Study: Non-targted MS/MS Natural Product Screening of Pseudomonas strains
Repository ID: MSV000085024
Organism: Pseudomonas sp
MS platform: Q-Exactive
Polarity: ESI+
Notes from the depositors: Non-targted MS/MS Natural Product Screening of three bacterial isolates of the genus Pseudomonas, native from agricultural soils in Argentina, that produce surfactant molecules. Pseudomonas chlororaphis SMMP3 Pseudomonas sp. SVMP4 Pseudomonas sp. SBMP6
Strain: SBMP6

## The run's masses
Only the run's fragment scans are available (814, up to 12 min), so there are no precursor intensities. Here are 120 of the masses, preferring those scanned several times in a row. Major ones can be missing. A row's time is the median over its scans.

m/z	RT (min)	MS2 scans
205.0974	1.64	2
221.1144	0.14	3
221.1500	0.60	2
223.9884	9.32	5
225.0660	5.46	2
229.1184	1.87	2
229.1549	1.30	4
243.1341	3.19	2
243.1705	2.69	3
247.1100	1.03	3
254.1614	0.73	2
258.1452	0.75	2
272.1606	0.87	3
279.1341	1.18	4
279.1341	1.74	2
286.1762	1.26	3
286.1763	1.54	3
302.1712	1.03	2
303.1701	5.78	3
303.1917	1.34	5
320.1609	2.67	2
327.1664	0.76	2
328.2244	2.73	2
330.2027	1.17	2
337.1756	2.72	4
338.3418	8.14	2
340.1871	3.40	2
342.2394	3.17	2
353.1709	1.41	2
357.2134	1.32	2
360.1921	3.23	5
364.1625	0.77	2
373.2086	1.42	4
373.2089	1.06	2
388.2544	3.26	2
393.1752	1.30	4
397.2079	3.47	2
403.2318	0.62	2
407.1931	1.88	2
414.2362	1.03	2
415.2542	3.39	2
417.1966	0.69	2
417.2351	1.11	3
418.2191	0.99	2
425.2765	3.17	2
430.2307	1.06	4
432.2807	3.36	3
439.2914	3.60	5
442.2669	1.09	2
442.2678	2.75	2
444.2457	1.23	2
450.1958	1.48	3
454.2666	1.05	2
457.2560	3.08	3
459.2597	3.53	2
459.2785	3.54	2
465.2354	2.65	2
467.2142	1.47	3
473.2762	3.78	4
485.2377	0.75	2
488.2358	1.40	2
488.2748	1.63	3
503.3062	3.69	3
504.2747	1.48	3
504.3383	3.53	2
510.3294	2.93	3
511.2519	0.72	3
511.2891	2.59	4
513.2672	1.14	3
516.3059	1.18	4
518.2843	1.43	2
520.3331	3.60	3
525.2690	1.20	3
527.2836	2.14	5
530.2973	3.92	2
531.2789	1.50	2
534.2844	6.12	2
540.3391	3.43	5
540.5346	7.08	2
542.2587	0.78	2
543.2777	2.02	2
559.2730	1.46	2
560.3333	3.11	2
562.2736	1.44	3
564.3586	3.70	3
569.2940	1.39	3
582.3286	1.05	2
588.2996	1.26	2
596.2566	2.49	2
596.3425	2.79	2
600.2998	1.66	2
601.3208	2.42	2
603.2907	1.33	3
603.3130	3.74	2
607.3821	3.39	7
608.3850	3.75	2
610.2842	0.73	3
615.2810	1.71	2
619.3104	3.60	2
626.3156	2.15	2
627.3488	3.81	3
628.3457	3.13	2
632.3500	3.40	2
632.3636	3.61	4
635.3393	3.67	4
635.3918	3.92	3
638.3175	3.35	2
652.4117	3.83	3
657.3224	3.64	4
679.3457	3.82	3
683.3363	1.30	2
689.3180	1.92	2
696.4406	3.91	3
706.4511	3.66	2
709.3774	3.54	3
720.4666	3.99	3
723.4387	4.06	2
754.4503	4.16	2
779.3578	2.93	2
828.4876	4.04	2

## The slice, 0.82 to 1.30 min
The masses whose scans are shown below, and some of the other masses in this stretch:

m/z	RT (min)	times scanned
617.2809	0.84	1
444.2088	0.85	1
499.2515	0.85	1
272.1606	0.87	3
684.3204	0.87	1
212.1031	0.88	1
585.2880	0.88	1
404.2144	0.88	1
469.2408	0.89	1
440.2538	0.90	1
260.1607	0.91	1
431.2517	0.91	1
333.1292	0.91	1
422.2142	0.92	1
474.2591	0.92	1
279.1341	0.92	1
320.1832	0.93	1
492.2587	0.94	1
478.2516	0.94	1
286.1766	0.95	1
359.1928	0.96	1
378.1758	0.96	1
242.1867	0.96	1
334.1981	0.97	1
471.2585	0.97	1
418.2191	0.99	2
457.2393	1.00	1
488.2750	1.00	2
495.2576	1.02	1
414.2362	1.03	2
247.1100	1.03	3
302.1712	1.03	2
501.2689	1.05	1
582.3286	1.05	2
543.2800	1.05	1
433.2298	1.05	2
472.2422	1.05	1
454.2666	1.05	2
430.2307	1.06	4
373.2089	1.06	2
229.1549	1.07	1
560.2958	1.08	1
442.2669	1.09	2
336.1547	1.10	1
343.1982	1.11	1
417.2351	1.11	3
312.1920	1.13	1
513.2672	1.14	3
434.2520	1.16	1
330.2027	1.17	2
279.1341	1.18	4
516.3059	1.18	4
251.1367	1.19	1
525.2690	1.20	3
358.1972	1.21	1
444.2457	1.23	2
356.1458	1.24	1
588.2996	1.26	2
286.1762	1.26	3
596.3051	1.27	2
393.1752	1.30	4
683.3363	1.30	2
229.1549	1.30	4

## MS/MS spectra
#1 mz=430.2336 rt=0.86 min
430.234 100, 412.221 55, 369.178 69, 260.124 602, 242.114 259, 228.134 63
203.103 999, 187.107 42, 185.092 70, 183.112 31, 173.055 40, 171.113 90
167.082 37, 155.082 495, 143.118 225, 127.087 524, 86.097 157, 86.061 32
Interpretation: Ion formula probably C23H32N3O5+. (p = 0.87).
Peaks:
  86.097: C5H12N+
  127.087: C6H11N2O+
  143.118: C7H15N2O+
  155.082: C7H11N2O2+
  171.113: C8H15N2O2+
  173.055: C6H9N2O4+
  185.092: C8H13N2O3+
  187.107: C8H15N2O3+
  203.103: C8H15N2O4+
  228.134: C10H18N3O3+
  242.114: C10H16N3O4+
  260.124: C10H18N3O5+
  430.234: C23H32N3O5+ precursor

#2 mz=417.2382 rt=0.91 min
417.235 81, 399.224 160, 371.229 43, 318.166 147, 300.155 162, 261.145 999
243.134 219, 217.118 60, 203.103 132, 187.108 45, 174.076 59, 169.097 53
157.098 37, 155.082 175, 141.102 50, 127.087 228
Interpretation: Formula only (level 4): C23H32N2O5, [M+H]+.
Peaks:
  127.087: C6H11N2O+
  141.102: C7H13N2O+
  155.082: C7H11N2O2+
  169.097: C8H13N2O2+
  174.076: C7H12NO4+
  187.108: C8H15N2O3+
  203.103: C8H15N2O4+
  217.118: C9H17N2O4+
  243.134: C11H19N2O4+
  261.145: C11H21N2O5+
  417.235: C23H33N2O5+ precursor

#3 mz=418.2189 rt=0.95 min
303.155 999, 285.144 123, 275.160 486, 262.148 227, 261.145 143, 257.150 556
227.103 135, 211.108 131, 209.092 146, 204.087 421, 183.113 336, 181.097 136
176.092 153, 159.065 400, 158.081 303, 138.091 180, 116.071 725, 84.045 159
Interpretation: Ion C18H32N3O8+, likely [M+H]+ of C18H31N3O8; structure open. (p = 0.99). Likely class: Carboxylic acids and derivatives.
Peaks:
  84.045: C4H6NO+
  116.071: C5H10NO2+
  138.091: C8H12NO+
  158.081: C7H12NO3+
  159.065: C7H11O4+
  176.092: C7H14NO4+
  181.097: C9H13N2O2+
  183.113: C9H15N2O2+
  204.087: C8H14NO5+
  209.092: C10H13N2O3+
  211.108: C10H15N2O3+
  227.103: C10H15N2O4+
  257.150: C12H21N2O4+
  261.145: C11H21N2O5+
  275.160: C12H23N2O5+
  285.144: C13H21N2O5+
  303.155: C13H23N2O6+
Chance of each structure for C18H31N3O8 [M+H]+:
  CC(C)C(NC(=O)C(N)CCC(=O)OCC(O)CO)C(=O)N1CCCC1C(=O)O (in silico): 0.18
  not listed: 0.82

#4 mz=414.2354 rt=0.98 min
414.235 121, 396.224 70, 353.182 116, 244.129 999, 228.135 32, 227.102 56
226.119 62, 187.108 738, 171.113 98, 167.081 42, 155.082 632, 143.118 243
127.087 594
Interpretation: [M+H]+ of C18H31N5O6; probably CC(N)C(=O)NC(C(=O)NCC(=O)N1CCCC1C(=O)NC(C)C(=O)O)C(C)C or a near isomer. (p = 0.73). Likely class: Polypeptides.
Peaks:
  127.087: C6H11N2O+
  143.118: C7H15N2O+
  155.082: C7H11N2O2+
  167.081: C8H11N2O2+
  171.113: C8H15N2O2+
  187.108: C8H15N2O3+
  226.119: C10H16N3O3+
  244.129: C10H18N3O4+
  353.182: C16H25N4O5+ loss of C2H7NO
  414.235: C18H32N5O6+ precursor

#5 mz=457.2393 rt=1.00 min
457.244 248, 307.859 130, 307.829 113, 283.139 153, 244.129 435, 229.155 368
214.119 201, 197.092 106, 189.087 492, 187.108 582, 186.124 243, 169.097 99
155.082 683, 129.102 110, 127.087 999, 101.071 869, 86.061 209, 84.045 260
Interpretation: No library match. Formula: undetermined. Low-mass fragments fit 155.082 C7H11N2O2+, 129.102 C6H13N2O+, 127.087 C6H11N2O+, 101.071 C4H9N2O+, 86.061 C4H8NO+.

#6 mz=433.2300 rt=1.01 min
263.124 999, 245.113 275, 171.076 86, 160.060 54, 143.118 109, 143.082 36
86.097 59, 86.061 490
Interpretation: Ion C18H33N4O8+, likely [M+H]+ of C18H32N4O8; structure open. (p = 0.99). Likely class: Carboxylic acids and derivatives.
Peaks:
  86.061: C4H8NO+
  86.097: C5H12N+
  143.118: C7H15N2O+
  160.060: C6H10NO4+
  171.076: C7H11N2O3+
  245.113: C10H17N2O5+
  263.124: C10H19N2O6+

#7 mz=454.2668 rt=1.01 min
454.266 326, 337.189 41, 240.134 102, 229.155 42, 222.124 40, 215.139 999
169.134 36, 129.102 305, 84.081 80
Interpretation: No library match. Formula: undetermined. Low-mass fragments fit 129.102 C6H13N2O+, 84.081 C5H10N+.

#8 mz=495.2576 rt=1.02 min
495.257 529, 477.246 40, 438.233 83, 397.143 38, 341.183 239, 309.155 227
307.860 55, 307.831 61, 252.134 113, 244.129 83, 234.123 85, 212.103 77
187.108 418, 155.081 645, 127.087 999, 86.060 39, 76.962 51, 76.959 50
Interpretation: Ion C22H35N6O7+, likely [M+H]+ of C22H34N6O7; structure open. (p = 0.99). Likely class: Polypeptides.
Peaks:
  127.087: C6H11N2O+
  155.081: C7H11N2O2+
  187.108: C8H15N2O3+
  212.103: C9H14N3O3+
  252.134: C12H18N3O3+
  341.183: C15H25N4O5+
  477.246: C22H33N6O6+ loss of H2O
  495.257: C22H35N6O7+ precursor
Chance of each structure for C22H34N6O7 [M+H]+:
  CC(NC(=O)C1CCCN1C(=O)CNC(=O)C1CCCN1C(=O)C1CCCN1C(=O)CN)C(=O)O (in silico): 0.20
  not listed: 0.80

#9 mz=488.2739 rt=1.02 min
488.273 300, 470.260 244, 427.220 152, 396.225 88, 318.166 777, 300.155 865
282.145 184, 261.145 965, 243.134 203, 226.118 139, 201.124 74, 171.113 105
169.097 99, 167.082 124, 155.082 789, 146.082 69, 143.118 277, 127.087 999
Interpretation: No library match. Ranked ion formulas (unconfirmed): C24H39N3NaO6+ 0.08. Low-mass fragments fit 171.113 C8H15N2O2+, 169.097 C8H13N2O2+, 167.082 C8H11N2O2+, 155.082 C7H11N2O2+, 146.082 C6H12NO3+, 143.118 C7H15N2O+, 127.087 C6H11N2O+.

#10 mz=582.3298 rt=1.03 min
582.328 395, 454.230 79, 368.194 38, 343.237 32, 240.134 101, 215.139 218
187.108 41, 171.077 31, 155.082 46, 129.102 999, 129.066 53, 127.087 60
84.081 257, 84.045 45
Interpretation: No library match. Formula: undetermined. Low-mass fragments fit 129.102 C6H13N2O+, 129.066 C5H9N2O2+, 127.087 C6H11N2O+, 84.081 C5H10N+. Often a marker: 84.081 (lysine or pipecolate immonium); isomers are possible.

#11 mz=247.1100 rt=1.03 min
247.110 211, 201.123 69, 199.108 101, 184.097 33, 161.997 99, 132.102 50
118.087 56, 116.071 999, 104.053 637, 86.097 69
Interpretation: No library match. Formula: undetermined. Mass differences fit CH4S to 199.108. Low-mass fragments fit 118.087 C5H12NO2+, 116.071 C5H10NO2+, 86.097 C5H12N+.

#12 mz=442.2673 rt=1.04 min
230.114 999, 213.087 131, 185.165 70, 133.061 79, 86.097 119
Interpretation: Ion C20H36N5O6+, likely [M+H]+ of C20H35N5O6; structure open. (p = 0.98).
Peaks:
  86.097: C5H12N+
  133.061: C4H9N2O3+
  185.165: C10H21N2O+
  213.087: C9H13N2O4+
  230.114: C9H16N3O4+
Chance of each structure for C20H35N5O6 [M+H]+:
  CCC(C)C(N)C(=O)NC(C(=O)N1CCCC1C(=O)NC(CC(N)=O)C(=O)O)C(C)C (in silico): 0.10
  CC(C)CC(N)C(=O)NC(C(=O)N1CCCC1C(=O)NC(CC(N)=O)C(=O)O)C(C)C (in silico): 0.07
  not listed: 0.83

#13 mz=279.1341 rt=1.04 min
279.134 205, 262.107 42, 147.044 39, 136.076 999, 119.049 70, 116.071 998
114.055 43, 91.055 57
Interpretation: [M+H]+, C14H18N2O4, NC(Cc1ccc(O)cc1)C(=O)N1CCCC1C(=O)O, tyrosyl-proline [level 2]. Belongs to Organic acids and derivatives / Carboxylic acids and derivatives.
Peaks:
  91.055: C7H7+ benzyl/tropylium
  114.055: C5H8NO2+ from *N1CCCC1C(=O)O
  116.071: C5H10NO2+ from *N1CCCC1C(=O)O
  119.049: C8H7O+
  136.076: C8H10NO+ tyrosine immonium
  147.044: C9H7O2+
  262.107: C14H16NO4+ loss of NH3
  279.134: C14H19N2O4+ precursor

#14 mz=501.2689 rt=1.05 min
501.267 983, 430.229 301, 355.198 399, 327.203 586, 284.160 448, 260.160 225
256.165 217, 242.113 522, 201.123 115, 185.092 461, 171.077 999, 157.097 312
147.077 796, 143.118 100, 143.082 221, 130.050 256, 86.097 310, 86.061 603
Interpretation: Ion C21H37N6O8+, likely [M+H]+ of C21H36N6O8; structure open. (p = 0.96).
Peaks:
  86.061: C4H8NO+
  86.097: C5H12N+
  130.050: C5H8NO3+
  143.082: C6H11N2O2+
  143.118: C7H15N2O+
  147.077: C5H11N2O3+
  157.097: C7H13N2O2+
  171.077: C7H11N2O3+
  185.092: C8H13N2O3+
  201.123: C9H17N2O3+
  242.113: C10H16N3O4+
  256.165: C12H22N3O3+
  260.160: C11H22N3O4+
  284.160: C11H20N6O3+•
  355.198: C16H27N4O5+
  501.267: C21H37N6O8+ precursor

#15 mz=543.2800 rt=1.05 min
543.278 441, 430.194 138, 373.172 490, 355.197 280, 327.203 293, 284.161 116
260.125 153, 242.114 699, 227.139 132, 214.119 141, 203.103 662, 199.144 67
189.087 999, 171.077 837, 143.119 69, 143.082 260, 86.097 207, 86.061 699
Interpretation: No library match. Formula: undetermined. Low-mass fragments fit 171.077 C7H11N2O3+, 143.082 C6H11N2O2+, 86.097 C5H12N+, 86.061 C4H8NO+. Often a marker: 86.097 (leucine or isoleucine immonium); isomers are possible.

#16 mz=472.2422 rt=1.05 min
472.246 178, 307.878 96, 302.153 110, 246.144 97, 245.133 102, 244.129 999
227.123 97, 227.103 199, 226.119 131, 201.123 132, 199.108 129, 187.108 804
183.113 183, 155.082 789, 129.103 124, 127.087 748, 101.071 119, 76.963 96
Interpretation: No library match. Formula: undetermined. Low-mass fragments fit 155.082 C7H11N2O2+, 129.103 C6H13N2O+, 127.087 C6H11N2O+, 101.071 C4H9N2O+.

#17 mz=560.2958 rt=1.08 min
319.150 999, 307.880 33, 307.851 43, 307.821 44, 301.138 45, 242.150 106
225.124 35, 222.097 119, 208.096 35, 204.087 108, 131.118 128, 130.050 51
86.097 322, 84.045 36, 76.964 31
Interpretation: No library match. Formula: undetermined. Low-mass fragments fit 131.118 C6H15N2O+, 130.050 C5H8NO3+, 86.097 C5H12N+. Often a marker: 86.097 (leucine or isoleucine immonium); isomers are possible.

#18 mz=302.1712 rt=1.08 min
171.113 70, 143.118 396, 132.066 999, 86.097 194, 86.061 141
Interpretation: Ion C13H24N3O5+, likely [M+H]+ of C13H23N3O5; structure open. (p = 1.00). Likely class: Carboxylic acids and derivatives.
Peaks:
  86.061: C4H8NO+
  86.097: C5H12N+
  132.066: C5H10NO3+
  143.118: C7H15N2O+
  171.113: C8H15N2O2+
Chance of each structure for C13H23N3O5 [M+H]+:
  CC(C)CC(NC(=O)CN)C(=O)N1CC(O)CC1C(=O)O: 0.27
  CCC(C)C(NC(=O)CN)C(=O)N1CC(O)CC1C(=O)O (in silico): 0.06
  not listed: 0.67

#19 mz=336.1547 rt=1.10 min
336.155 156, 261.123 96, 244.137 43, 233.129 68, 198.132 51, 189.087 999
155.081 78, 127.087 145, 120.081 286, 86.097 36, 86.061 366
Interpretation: Ion C16H22N3O5+, likely [M+H]+ of C16H21N3O5; structure open. (p = 0.97). Likely class: Carboxylic acids and derivatives.
Peaks:
  86.061: C4H8NO+
  120.081: C8H10N+
  127.087: C6H11N2O+
  155.081: C7H11N2O2+
  189.087: C7H13N2O4+
  233.129: C13H17N2O2+
  261.123: C14H17N2O3+ loss of C2H5NO2
  336.155: C16H22N3O5+ precursor
Chance of each structure for C16H21N3O5 [M+H]+:
  NC(Cc1ccccc1)C(=O)N1CC(O)CC1C(=O)NCC(=O)O (in silico): 0.22
  not listed: 0.78

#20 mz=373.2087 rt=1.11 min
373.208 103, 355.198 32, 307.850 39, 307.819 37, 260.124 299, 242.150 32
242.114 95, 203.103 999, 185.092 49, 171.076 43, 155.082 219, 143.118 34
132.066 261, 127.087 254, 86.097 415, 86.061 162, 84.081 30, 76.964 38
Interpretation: Ion C16H29N4O6+, likely [M+H]+ of C16H28N4O6; structure open. (p = 0.99). Likely class: Polypeptides.
Peaks:
  86.061: C4H8NO+
  86.097: C5H12N+
  127.087: C6H11N2O+
  132.066: C5H10NO3+
  155.082: C7H11N2O2+
  171.076: C7H11N2O3+
  185.092: C8H13N2O3+
  203.103: C8H15N2O4+
  242.114: C10H16N3O4+
  260.124: C10H18N3O5+
  373.208: C16H29N4O6+ precursor
Chance of each structure for C16H28N4O6 [M+H]+:
  CCC(C)C(N)C(=O)NCC(=O)N1CCCC1C(=O)NC(CO)C(=O)O (in silico): 0.08
  CC(C)CC(N)C(=O)NCC(=O)N1CCCC1C(=O)NC(CO)C(=O)O (in silico): 0.08
  not listed: 0.84

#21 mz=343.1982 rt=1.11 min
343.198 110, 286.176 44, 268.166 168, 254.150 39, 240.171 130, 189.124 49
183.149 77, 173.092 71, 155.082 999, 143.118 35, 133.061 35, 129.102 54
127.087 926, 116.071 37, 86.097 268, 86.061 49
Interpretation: Ion C15H27N4O5+, likely [M+H]+ of C15H26N4O5; structure open. (p = 0.99). Likely class: Polypeptides.
Peaks:
  86.061: C4H8NO+
  86.097: C5H12N+
  127.087: C6H11N2O+
  129.102: C6H13N2O+
  155.082: C7H11N2O2+
  173.092: C7H13N2O3+
  183.149: C10H19N2O+
  189.124: C8H17N2O3+
  240.171: C12H22N3O2+
  268.166: C13H22N3O3+ loss of C2H5NO2
  343.198: C15H27N4O5+ precursor
Chance of each structure for C15H26N4O5 [M+H]+:
  CC(C)CC(NC(=O)C1CCCN1C(=O)CN)C(=O)NCC(=O)O (in silico): 0.11
  not listed: 0.89

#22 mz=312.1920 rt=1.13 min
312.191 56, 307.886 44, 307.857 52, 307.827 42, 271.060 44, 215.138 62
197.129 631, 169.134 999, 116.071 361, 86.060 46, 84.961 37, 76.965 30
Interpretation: Ion C15H26N3O4+, likely [M+H]+ of C15H25N3O4; structure open. (p = 0.97). Likely class: Carboxylic acids and derivatives.
Peaks:
  86.060: C4H8NO+
  116.071: C5H10NO2+
  169.134: C9H17N2O+
  197.129: C10H17N2O2+
  312.191: C15H26N3O4+ precursor
Chance of each structure for C15H25N3O4 [M+H]+:
  Pro-Val-Pro, CC(C)C(NC(=O)C1CCCN1)C(=O)N1CCCC1C(=O)O: 0.48
  Val-pro-pro, CC(C)C(N)C(=O)N1CCCC1C(=O)N1CCCC1C(=O)O: 0.11
  not listed: 0.41

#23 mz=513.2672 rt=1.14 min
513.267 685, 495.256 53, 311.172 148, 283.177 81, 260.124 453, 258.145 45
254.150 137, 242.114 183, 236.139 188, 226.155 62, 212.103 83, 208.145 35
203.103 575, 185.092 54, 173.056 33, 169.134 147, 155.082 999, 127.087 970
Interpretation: [M+H]+ of C22H36N6O8; probably CC(C)C(NC(=O)C1CCCN1C(=O)CN)C(=O)NCC(=O)N1CCCC1C(=O)NC(CO)C(=O)O or a near isomer. (p = 0.72). Likely class: Polypeptides.
Peaks:
  127.087: C6H11N2O+
  155.082: C7H11N2O2+
  169.134: C9H17N2O+
  185.092: C8H13N2O3+
  203.103: C8H15N2O4+
  212.103: C9H14N3O3+
  226.155: C11H20N3O2+
  236.139: C12H18N3O2+
  242.114: C10H16N3O4+
  254.150: C12H20N3O3+
  258.145: C11H20N3O4+
  260.124: C10H18N3O5+
  283.177: C13H23N4O3+
  311.172: C14H23N4O4+
  495.256: C22H35N6O7+ loss of H2O
  513.267: C22H37N6O8+ precursor

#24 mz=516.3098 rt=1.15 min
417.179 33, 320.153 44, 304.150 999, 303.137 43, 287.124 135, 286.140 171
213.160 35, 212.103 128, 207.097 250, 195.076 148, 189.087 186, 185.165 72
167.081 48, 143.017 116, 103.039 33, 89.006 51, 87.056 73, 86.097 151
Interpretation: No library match. Ranked ion formulas (unconfirmed): C25H46N3O6S+ 0.33. Low-mass fragments fit 87.056 C3H7N2O+, 86.097 C5H12N+. Often a marker: 86.097 (leucine or isoleucine immonium); isomers are possible.

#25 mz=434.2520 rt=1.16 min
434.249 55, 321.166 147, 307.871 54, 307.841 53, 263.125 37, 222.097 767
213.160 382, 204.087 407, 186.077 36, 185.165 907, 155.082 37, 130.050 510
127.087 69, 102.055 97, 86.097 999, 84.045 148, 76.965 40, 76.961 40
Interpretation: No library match. Formula: undetermined. Low-mass fragments fit 130.050 C5H8NO3+, 127.087 C6H11N2O+, 102.055 C4H8NO2+, 86.097 C5H12N+, 84.045 C4H6NO+. Often a marker: 86.097 (leucine or isoleucine immonium); isomers are possible.

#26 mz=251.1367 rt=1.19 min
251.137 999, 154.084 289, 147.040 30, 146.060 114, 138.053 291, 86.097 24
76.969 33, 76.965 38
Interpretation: Ion C11H20N2NaO3+, likely [M+Na]+ of C11H20N2O3; structure open. (p = 0.95). Likely class: Carboxylic acids and derivatives.
Peaks:
  86.097: C5H12N+
  138.053: C5H9NNaO2+
  146.060: C9H8NO+
  154.084: C6H13NNaO2+ loss of C5H7NO
  251.137: C11H20N2NaO3+ precursor

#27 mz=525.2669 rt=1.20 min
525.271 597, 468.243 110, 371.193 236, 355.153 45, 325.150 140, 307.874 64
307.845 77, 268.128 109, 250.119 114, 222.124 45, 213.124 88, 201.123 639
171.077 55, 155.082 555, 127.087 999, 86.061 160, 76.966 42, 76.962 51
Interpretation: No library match. Ranked ion formulas (unconfirmed): C23H37N6O8+ 0.09. Low-mass fragments fit 171.077 C7H11N2O3+, 155.082 C7H11N2O2+, 127.087 C6H11N2O+, 86.061 C4H8NO+.

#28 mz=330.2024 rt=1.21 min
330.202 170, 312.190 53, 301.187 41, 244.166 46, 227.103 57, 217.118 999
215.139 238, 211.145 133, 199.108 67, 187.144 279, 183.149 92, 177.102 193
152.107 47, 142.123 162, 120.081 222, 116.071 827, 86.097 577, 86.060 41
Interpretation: [M+H]+ of C15H27N3O5; a weak lead is Ile-Thr-Pro, CCC(C)C(N)C(=O)NC(C(=O)N1CCCC1C(=O)O)C(C)O or something close to it. (p = 0.52). Likely class: Carboxylic acids and derivatives.
Peaks:
  86.060: C4H8NO+
  86.097: C5H12N+
  116.071: C5H10NO2+
  120.081: C8H10N+
  142.123: C8H16NO+
  152.107: C9H14NO+
  177.102: C10H13N2O+
  183.149: C10H19N2O+
  187.144: C9H19N2O2+
  199.108: C9H15N2O3+
  211.145: C11H19N2O2+
  215.139: C10H19N2O3+
  217.118: C9H17N2O4+
  227.103: C10H15N2O4+
  244.166: C11H22N3O3+ loss of C4H6O2
  330.202: C15H28N3O5+ precursor
Chance of each structure for C15H27N3O5 [M+H]+:
  Ile-Thr-Pro, CCC(C)C(N)C(=O)NC(C(=O)N1CCCC1C(=O)O)C(C)O: 0.25
  Leu-Thr-Pro, CC(C)CC(N)C(=O)NC(C(=O)N1CCCC1C(=O)O)C(C)O: 0.13
  not listed: 0.62

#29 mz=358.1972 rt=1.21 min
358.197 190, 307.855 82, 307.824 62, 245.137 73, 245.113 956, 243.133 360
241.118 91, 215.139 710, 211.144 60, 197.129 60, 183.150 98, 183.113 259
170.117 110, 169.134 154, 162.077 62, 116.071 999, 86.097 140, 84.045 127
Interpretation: Ion C16H28N3O6+, likely [M+H]+ of C16H27N3O6; structure open. (p = 0.99).
Peaks:
  84.045: C4H6NO+
  86.097: C5H12N+
  116.071: C5H10NO2+
  162.077: C6H12NO4+
  169.134: C9H17N2O+
  170.117: C9H16NO2+
  183.113: C9H15N2O2+
  183.150: C10H19N2O+
  197.129: C10H17N2O2+
  211.144: C11H19N2O2+
  215.139: C10H19N2O3+
  241.118: C11H17N2O4+
  243.133: C11H19N2O4+
  245.113: C10H17N2O5+
  358.197: C16H28N3O6+ precursor
Chance of each structure for C16H27N3O6 [M+H]+:
  Ile-Glu-Pro, CCC(C)C(N)C(=O)NC(CCC(=O)O)C(=O)N1CCCC1C(=O)O: 0.07
  Leu-Glu-Pro, CC(C)CC(N)C(=O)NC(CCC(=O)O)C(=O)N1CCCC1C(=O)O: 0.06
  not listed: 0.87

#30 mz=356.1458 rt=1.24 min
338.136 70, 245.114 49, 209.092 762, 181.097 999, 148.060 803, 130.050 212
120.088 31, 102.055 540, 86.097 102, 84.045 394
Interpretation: Ion C15H22N3O7+, likely [M+H]+ of C15H21N3O7; structure open. (p = 0.89). Likely class: Polypeptides.
Peaks:
  84.045: C4H6NO+
  86.097: C5H12N+
  102.055: C4H8NO2+
  130.050: C5H8NO3+
  148.060: C5H10NO4+
  181.097: C9H13N2O2+
  209.092: C10H13N2O3+
  245.114: C10H17N2O5+
  338.136: C15H20N3O6+ loss of H2O
Chance of each structure:
  O=C(O)CCC(NC(=O)C1CCCN1C(=O)C1CCC(=O)N1)C(=O)O as [M+H]+ (in silico): 0.18
  Glu-Pro-Glu, NC(CCC(=O)O)C(=O)N1CCCC1C(=O)NC(CCC(=O)O)C(=O)O as [M+H-H2O]+: 0.04
  not listed: 0.78

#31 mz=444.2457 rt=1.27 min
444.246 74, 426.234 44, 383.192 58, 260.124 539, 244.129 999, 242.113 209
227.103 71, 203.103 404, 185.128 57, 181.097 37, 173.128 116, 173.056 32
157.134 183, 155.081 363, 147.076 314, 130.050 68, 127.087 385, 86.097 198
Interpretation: Ion C19H34N5O7+, likely [M+H]+ of C19H33N5O7; structure open. (p = 0.96). Likely class: Polypeptides.
Peaks:
  86.097: C5H12N+
  127.087: C6H11N2O+
  130.050: C5H8NO3+
  147.076: C5H11N2O3+
  155.081: C7H11N2O2+
  157.134: C8H17N2O+
  173.128: C8H17N2O2+
  185.128: C9H17N2O2+
  203.103: C8H15N2O4+
  227.103: C10H15N2O4+
  242.113: C10H16N3O4+
  244.129: C10H18N3O4+
  260.124: C10H18N3O5+
  444.246: C19H34N5O7+ precursor

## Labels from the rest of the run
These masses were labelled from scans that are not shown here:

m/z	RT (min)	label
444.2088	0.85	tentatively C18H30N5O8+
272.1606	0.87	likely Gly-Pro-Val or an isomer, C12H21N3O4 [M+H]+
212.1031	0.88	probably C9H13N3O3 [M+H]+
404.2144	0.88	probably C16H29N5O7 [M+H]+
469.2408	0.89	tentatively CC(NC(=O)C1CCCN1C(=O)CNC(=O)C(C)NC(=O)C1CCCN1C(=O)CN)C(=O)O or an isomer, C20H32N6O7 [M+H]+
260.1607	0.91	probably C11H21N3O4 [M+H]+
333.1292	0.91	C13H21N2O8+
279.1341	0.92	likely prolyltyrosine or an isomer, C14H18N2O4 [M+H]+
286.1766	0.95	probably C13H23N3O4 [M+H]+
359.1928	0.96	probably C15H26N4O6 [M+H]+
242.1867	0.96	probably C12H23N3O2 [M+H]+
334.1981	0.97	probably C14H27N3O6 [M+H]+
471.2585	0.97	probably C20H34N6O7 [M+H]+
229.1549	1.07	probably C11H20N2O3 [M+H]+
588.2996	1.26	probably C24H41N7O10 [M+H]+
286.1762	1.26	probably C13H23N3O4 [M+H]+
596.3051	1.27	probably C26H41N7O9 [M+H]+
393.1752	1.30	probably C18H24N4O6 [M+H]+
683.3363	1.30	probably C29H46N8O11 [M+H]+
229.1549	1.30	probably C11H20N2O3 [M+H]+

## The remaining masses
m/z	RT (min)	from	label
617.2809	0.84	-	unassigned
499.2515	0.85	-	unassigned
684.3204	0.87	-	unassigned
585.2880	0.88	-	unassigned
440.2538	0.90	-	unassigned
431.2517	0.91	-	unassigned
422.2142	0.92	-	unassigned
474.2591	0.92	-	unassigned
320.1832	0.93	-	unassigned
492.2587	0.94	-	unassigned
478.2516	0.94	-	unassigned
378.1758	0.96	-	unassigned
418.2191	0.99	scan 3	probably C18H31N3O8 [M+H]+
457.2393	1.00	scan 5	unassigned
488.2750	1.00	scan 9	unassigned
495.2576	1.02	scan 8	probably C22H34N6O7 [M+H]+
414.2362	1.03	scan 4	likely CC(N)C(=O)NC(C(=O)NCC(=O)N1CCCC1C(=O)NC(C)C(=O)O)C(C)C or an isomer, C18H31N5O6 [M+H]+
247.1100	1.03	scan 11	unassigned
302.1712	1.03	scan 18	probably C13H23N3O5 [M+H]+
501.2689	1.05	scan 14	probably C21H36N6O8 [M+H]+
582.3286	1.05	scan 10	unassigned
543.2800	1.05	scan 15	unassigned
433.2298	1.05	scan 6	probably C18H32N4O8 [M+H]+
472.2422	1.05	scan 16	unassigned
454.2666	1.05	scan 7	unassigned
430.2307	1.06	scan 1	tentatively C23H32N3O5+
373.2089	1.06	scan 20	probably C16H28N4O6 [M+H]+
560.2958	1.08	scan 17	unassigned
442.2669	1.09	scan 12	probably C20H35N5O6 [M+H]+
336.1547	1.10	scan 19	probably C16H21N3O5 [M+H]+
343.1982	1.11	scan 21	probably C15H26N4O5 [M+H]+
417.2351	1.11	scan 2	probably C23H32N2O5 [M+H]+
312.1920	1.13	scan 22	probably C15H25N3O4 [M+H]+
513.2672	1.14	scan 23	likely CC(C)C(NC(=O)C1CCCN1C(=O)CN)C(=O)NCC(=O)N1CCCC1C(=O)NC(CO)C(=O)O or an isomer, C22H36N6O8 [M+H]+
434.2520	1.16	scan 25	unassigned
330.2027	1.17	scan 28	tentatively Ile-Thr-Pro or an isomer, C15H27N3O5 [M+H]+
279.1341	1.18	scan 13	putatively tyrosyl-proline, C14H18N2O4 [M+H]+
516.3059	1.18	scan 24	unassigned
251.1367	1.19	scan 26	probably C11H20N2O3 [M+Na]+
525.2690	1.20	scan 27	unassigned
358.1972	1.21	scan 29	probably C16H27N3O6 [M+H]+
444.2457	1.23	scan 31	probably C19H33N5O7 [M+H]+
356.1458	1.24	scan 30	probably C15H21N3O7 [M+H]+